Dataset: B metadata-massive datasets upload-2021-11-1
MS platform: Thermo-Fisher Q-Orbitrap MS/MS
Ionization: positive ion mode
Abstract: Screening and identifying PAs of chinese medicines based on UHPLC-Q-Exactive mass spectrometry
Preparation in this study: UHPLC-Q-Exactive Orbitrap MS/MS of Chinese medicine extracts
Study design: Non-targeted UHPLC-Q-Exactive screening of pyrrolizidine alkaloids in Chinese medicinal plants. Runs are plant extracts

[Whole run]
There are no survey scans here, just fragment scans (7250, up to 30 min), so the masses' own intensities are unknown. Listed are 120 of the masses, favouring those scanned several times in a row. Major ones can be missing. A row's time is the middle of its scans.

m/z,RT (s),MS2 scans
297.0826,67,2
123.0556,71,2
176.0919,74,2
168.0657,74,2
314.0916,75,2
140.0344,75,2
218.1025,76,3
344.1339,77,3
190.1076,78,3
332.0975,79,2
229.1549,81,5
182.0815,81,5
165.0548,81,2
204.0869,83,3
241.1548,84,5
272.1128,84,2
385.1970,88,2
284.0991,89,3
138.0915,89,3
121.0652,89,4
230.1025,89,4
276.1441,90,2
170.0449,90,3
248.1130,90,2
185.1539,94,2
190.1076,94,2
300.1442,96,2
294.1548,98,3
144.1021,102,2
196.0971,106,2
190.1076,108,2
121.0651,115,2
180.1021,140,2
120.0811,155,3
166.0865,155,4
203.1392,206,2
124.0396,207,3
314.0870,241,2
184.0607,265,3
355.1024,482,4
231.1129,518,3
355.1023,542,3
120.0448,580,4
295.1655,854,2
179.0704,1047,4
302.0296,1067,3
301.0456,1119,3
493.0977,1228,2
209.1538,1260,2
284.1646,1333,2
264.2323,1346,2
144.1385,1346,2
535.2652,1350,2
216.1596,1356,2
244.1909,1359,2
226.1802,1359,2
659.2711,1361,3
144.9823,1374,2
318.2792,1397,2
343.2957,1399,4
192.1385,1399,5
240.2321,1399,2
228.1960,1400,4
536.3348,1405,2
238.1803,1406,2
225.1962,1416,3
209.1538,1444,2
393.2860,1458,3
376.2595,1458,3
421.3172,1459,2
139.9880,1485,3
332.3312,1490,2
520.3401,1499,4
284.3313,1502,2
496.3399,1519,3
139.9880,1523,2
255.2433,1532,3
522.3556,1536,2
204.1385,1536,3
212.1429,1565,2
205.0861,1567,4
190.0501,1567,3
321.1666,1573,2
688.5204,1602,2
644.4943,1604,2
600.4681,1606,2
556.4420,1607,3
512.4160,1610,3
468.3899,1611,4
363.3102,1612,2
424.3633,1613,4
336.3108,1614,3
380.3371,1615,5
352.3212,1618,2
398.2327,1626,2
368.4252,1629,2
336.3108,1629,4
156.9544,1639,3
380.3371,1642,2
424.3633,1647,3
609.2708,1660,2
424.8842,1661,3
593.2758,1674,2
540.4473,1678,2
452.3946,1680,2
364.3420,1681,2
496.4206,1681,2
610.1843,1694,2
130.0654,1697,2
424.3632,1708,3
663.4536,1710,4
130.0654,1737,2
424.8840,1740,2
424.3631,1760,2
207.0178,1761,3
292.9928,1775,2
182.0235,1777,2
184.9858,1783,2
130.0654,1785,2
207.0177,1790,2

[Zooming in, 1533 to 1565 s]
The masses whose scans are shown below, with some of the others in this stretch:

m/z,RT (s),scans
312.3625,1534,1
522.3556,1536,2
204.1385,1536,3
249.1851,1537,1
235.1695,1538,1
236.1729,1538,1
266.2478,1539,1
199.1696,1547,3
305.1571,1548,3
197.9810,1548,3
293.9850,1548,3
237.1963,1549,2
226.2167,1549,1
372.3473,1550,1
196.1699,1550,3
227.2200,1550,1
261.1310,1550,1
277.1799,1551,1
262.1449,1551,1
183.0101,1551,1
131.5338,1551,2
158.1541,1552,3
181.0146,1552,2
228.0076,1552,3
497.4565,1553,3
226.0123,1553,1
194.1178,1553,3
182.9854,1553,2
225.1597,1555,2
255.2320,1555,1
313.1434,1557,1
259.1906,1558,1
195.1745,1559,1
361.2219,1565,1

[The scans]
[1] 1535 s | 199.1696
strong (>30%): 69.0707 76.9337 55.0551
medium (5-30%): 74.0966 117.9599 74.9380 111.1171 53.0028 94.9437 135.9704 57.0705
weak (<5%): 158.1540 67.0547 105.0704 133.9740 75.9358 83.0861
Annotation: Ion formula C12H23O2+; adduct and structure open. Confidence 1.00.

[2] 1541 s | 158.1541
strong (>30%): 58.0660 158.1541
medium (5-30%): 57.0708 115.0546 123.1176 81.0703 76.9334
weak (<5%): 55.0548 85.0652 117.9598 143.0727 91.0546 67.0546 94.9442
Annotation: [M+H]+ of C9H19NO; best candidate, uncertain: 2,2,6,6-Tetramethyl-4-piperidinol, CC1(C)CC(O)CC(C)(C)N1. Confidence 0.51.
Structure candidates for C9H19NO [M+H]+, most likely first: 2,2,6,6-Tetramethyl-4-piperidinol, CC1(C)CC(O)CC(C)(C)N1, p=51% | other, p=49%

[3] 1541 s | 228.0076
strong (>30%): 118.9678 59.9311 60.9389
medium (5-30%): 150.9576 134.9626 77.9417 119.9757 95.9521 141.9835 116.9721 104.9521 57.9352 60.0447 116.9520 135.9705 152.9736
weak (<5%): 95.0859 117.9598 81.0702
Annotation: Reads as inorganic or metal-containing ion. Confidence 0.80.

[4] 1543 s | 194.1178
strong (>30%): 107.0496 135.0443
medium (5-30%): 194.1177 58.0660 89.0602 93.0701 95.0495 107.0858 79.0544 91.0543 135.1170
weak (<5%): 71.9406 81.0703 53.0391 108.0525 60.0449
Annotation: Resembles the [M+H]+ spectrum of 4-(Aminomethyl)benzoic acid (NCc1ccc(C(=O)O)cc1, m/z 152.0706); the precursor differs by +C3H6. Formula C11H15NO2, [M+H]+. The link is tentative.

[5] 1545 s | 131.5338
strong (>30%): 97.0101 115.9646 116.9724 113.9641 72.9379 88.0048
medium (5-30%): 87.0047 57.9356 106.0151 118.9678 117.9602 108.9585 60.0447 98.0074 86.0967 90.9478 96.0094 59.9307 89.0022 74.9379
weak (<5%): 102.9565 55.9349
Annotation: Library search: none. Formula: undetermined.

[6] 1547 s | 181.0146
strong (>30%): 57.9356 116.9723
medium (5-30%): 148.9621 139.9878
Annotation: Reads as inorganic or metal-containing ion. Confidence 0.80.

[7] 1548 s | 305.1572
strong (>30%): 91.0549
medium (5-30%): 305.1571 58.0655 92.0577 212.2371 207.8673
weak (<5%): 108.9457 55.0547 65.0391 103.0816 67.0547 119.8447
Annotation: [M+Na]+ of C12H26O7, probably Hexaethylene glycol, OCCOCCOCCOCCOCCOCCO. Confidence 0.78. Class: Organooxygen compounds. This ion alone may not settle the call.

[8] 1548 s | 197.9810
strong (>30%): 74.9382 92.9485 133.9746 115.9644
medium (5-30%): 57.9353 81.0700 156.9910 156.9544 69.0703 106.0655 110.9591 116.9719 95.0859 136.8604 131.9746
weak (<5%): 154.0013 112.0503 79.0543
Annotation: Reads as inorganic or metal-containing ion. Confidence 0.80.

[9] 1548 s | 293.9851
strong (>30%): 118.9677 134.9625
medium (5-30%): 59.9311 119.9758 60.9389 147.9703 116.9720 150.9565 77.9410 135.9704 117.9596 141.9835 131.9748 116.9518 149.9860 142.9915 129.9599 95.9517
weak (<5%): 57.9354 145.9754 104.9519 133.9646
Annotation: Reads as inorganic or metal-containing ion. Confidence 0.80.

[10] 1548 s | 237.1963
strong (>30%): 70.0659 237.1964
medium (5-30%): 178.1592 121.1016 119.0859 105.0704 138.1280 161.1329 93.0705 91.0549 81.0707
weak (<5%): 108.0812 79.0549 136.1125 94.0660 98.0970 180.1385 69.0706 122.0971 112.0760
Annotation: Likely formula C14H24N2O ([M+H]+, ion C14H25N2O+). Confidence 0.76.

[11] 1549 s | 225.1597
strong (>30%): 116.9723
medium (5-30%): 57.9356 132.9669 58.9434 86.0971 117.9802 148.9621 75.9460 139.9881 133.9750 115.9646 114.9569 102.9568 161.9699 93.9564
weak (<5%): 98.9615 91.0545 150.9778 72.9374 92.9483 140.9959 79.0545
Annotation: Tentative composition C12H21N2O2+. This spectrum alone may not be enough to confirm it. Some main peaks are unassigned, so the spectrum may be mixed.

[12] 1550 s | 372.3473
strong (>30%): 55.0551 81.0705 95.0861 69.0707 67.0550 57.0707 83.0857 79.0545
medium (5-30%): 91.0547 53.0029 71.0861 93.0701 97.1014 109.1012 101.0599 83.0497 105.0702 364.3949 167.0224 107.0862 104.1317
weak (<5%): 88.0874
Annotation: Ion formula C22H46NO3+; adduct and structure open. Confidence 0.99.

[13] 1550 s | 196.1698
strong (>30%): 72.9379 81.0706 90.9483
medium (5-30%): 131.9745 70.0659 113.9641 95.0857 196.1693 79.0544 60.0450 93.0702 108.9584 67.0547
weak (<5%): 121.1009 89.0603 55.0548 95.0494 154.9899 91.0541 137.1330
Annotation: Tentative composition C12H22NO+. This spectrum alone may not be enough to confirm it. Some main peaks are unassigned, so the spectrum may be mixed.

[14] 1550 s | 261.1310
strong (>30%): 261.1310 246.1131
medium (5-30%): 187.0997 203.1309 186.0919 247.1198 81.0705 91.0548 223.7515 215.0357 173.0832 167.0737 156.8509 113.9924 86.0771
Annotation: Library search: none. Formula: undetermined. Low-mass fragments fit 91.0548 C7H7+, 81.0705 C6H9+.

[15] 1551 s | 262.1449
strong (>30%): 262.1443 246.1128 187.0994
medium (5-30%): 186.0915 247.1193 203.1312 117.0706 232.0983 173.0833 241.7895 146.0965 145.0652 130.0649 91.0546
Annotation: Likely formula C15H19NO3 ([M+H]+, ion C15H20NO3+). Confidence 0.97.

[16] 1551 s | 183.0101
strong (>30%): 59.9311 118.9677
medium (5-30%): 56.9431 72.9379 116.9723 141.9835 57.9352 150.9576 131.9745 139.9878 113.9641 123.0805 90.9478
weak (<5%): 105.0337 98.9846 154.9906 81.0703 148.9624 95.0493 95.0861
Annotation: Reads as inorganic or metal-containing ion. Confidence 0.80.

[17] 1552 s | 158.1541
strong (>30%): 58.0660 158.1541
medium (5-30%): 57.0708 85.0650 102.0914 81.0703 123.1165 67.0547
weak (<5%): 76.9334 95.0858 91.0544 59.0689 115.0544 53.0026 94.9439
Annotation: [M+H]+ of C9H19NO, probably 2,2,6,6-Tetramethyl-4-piperidinol, CC1(C)CC(O)CC(C)(C)N1. Confidence 0.75.
Structure candidates for C9H19NO [M+H]+, most likely first: 2,2,6,6-Tetramethyl-4-piperidinol, CC1(C)CC(O)CC(C)(C)N1, p=75% | other, p=25%

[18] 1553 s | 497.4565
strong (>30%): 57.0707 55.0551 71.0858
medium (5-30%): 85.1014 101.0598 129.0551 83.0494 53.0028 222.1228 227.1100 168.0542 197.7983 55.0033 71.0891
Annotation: Tentative composition C31H61O4+. Confidence 0.81. Class: Fatty Acyls.

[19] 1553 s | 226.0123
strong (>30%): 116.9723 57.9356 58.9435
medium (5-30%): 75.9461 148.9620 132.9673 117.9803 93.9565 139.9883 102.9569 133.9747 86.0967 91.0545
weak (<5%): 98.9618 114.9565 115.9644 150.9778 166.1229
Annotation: Reads as inorganic or metal-containing ion. Confidence 0.80.

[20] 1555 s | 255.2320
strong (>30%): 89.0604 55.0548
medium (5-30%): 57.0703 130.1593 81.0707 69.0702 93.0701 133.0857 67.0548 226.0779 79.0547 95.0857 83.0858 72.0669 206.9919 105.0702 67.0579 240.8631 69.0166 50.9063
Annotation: Likely formula C16H30O2 ([M+H]+, ion C16H31O2+). Confidence 0.88.

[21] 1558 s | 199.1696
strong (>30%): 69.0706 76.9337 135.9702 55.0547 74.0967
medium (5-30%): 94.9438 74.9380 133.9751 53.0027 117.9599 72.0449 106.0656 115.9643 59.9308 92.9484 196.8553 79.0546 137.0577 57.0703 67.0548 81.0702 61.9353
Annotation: Tentative composition C12H23O2+. This spectrum alone may not be enough to confirm it. Some main peaks are unassigned, so the spectrum may be mixed.

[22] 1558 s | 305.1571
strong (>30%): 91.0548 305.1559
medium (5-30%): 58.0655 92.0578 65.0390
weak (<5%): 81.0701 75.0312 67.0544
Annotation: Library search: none. Formula: undetermined. Low-mass fragments fit 91.0548 C7H7+, 65.0390 C5H5+, 58.0655 C3H8N+. Often a marker: 91.0548 (benzyl or tropylium); isomers are possible.

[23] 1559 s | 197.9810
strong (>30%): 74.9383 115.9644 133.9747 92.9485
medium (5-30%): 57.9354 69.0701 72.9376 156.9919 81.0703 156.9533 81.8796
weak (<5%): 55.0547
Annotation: Reads as inorganic or metal-containing ion. Confidence 0.80.

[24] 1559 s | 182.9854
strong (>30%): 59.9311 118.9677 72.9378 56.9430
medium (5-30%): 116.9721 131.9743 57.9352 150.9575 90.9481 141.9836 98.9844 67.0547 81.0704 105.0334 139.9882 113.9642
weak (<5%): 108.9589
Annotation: Reads as inorganic or metal-containing ion. Confidence 0.80.

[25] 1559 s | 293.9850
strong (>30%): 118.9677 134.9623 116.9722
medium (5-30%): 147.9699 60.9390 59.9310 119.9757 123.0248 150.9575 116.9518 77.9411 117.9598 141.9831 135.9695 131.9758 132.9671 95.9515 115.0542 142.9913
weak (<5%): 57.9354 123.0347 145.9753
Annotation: Reads as inorganic or metal-containing ion. Confidence 0.80.

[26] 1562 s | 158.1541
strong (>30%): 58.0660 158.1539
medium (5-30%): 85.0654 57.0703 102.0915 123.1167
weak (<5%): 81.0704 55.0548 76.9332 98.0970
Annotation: [M+H]+ of C9H19NO, probably 2,2,6,6-Tetramethyl-4-piperidinol, CC1(C)CC(O)CC(C)(C)N1. Confidence 0.75.
Structure candidates for C9H19NO [M+H]+, most likely first: 2,2,6,6-Tetramethyl-4-piperidinol, CC1(C)CC(O)CC(C)(C)N1, p=75% | other, p=25%

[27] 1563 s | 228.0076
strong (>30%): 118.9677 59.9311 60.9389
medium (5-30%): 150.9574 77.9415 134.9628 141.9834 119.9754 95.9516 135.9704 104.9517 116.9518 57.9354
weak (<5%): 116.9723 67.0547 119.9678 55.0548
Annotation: Reads as inorganic or metal-containing ion. Confidence 0.80.

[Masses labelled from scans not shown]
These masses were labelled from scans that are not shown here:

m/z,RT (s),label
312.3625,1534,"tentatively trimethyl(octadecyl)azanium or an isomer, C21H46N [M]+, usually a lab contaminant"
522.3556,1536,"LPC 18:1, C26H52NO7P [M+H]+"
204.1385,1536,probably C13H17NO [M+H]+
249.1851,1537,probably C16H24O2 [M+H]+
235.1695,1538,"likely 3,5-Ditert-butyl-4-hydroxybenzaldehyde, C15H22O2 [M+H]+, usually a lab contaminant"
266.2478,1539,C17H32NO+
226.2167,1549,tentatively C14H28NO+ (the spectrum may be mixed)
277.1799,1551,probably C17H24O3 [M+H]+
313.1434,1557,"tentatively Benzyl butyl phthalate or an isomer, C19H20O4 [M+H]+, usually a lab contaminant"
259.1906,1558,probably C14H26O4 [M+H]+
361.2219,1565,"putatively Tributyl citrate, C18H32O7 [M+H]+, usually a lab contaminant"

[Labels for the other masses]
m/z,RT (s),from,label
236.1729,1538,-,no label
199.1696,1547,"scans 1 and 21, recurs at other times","C12H23O2+ (perhaps background, or a peak's tail)"
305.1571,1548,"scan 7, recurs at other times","likely Hexaethylene glycol, C12H26O7 [M+Na]+, usually a lab contaminant (perhaps background, or a peak's tail)"
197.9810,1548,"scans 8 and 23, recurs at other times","probably an inorganic or metal-containing ion (perhaps background, or a peak's tail)"
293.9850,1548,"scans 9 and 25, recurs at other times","probably an inorganic or metal-containing ion (perhaps background, or a peak's tail)"
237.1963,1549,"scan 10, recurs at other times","probably C14H24N2O [M+H]+ (perhaps background, or a peak's tail)"
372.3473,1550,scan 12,C22H46NO3+
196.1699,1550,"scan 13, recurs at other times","tentatively C12H22NO+ (the spectrum may be mixed) (perhaps background, or a peak's tail)"
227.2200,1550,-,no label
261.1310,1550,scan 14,no label
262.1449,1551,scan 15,probably C15H19NO3 [M+H]+
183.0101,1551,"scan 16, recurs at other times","probably an inorganic or metal-containing ion (perhaps background, or a peak's tail)"
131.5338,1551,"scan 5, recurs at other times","no label (perhaps background, or a peak's tail)"
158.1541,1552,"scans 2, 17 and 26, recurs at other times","likely 2,2,6,6-Tetramethyl-4-piperidinol, C9H19NO [M+H]+, usually a lab contaminant (perhaps background, or a peak's tail)"
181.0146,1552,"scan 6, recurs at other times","probably an inorganic or metal-containing ion (perhaps background, or a peak's tail)"
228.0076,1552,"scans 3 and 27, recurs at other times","probably an inorganic or metal-containing ion (perhaps background, or a peak's tail)"
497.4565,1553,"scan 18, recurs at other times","tentatively C31H61O4+ (perhaps background, or a peak's tail)"
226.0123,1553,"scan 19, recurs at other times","probably an inorganic or metal-containing ion (perhaps background, or a peak's tail)"
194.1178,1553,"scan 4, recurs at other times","probably C11H15NO2 [M+H]+ (perhaps background, or a peak's tail)"
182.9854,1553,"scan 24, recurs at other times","probably an inorganic or metal-containing ion (perhaps background, or a peak's tail)"
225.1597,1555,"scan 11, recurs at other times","tentatively C12H21N2O2+ (the spectrum may be mixed) (perhaps background, or a peak's tail)"
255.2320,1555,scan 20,probably C16H30O2 [M+H]+
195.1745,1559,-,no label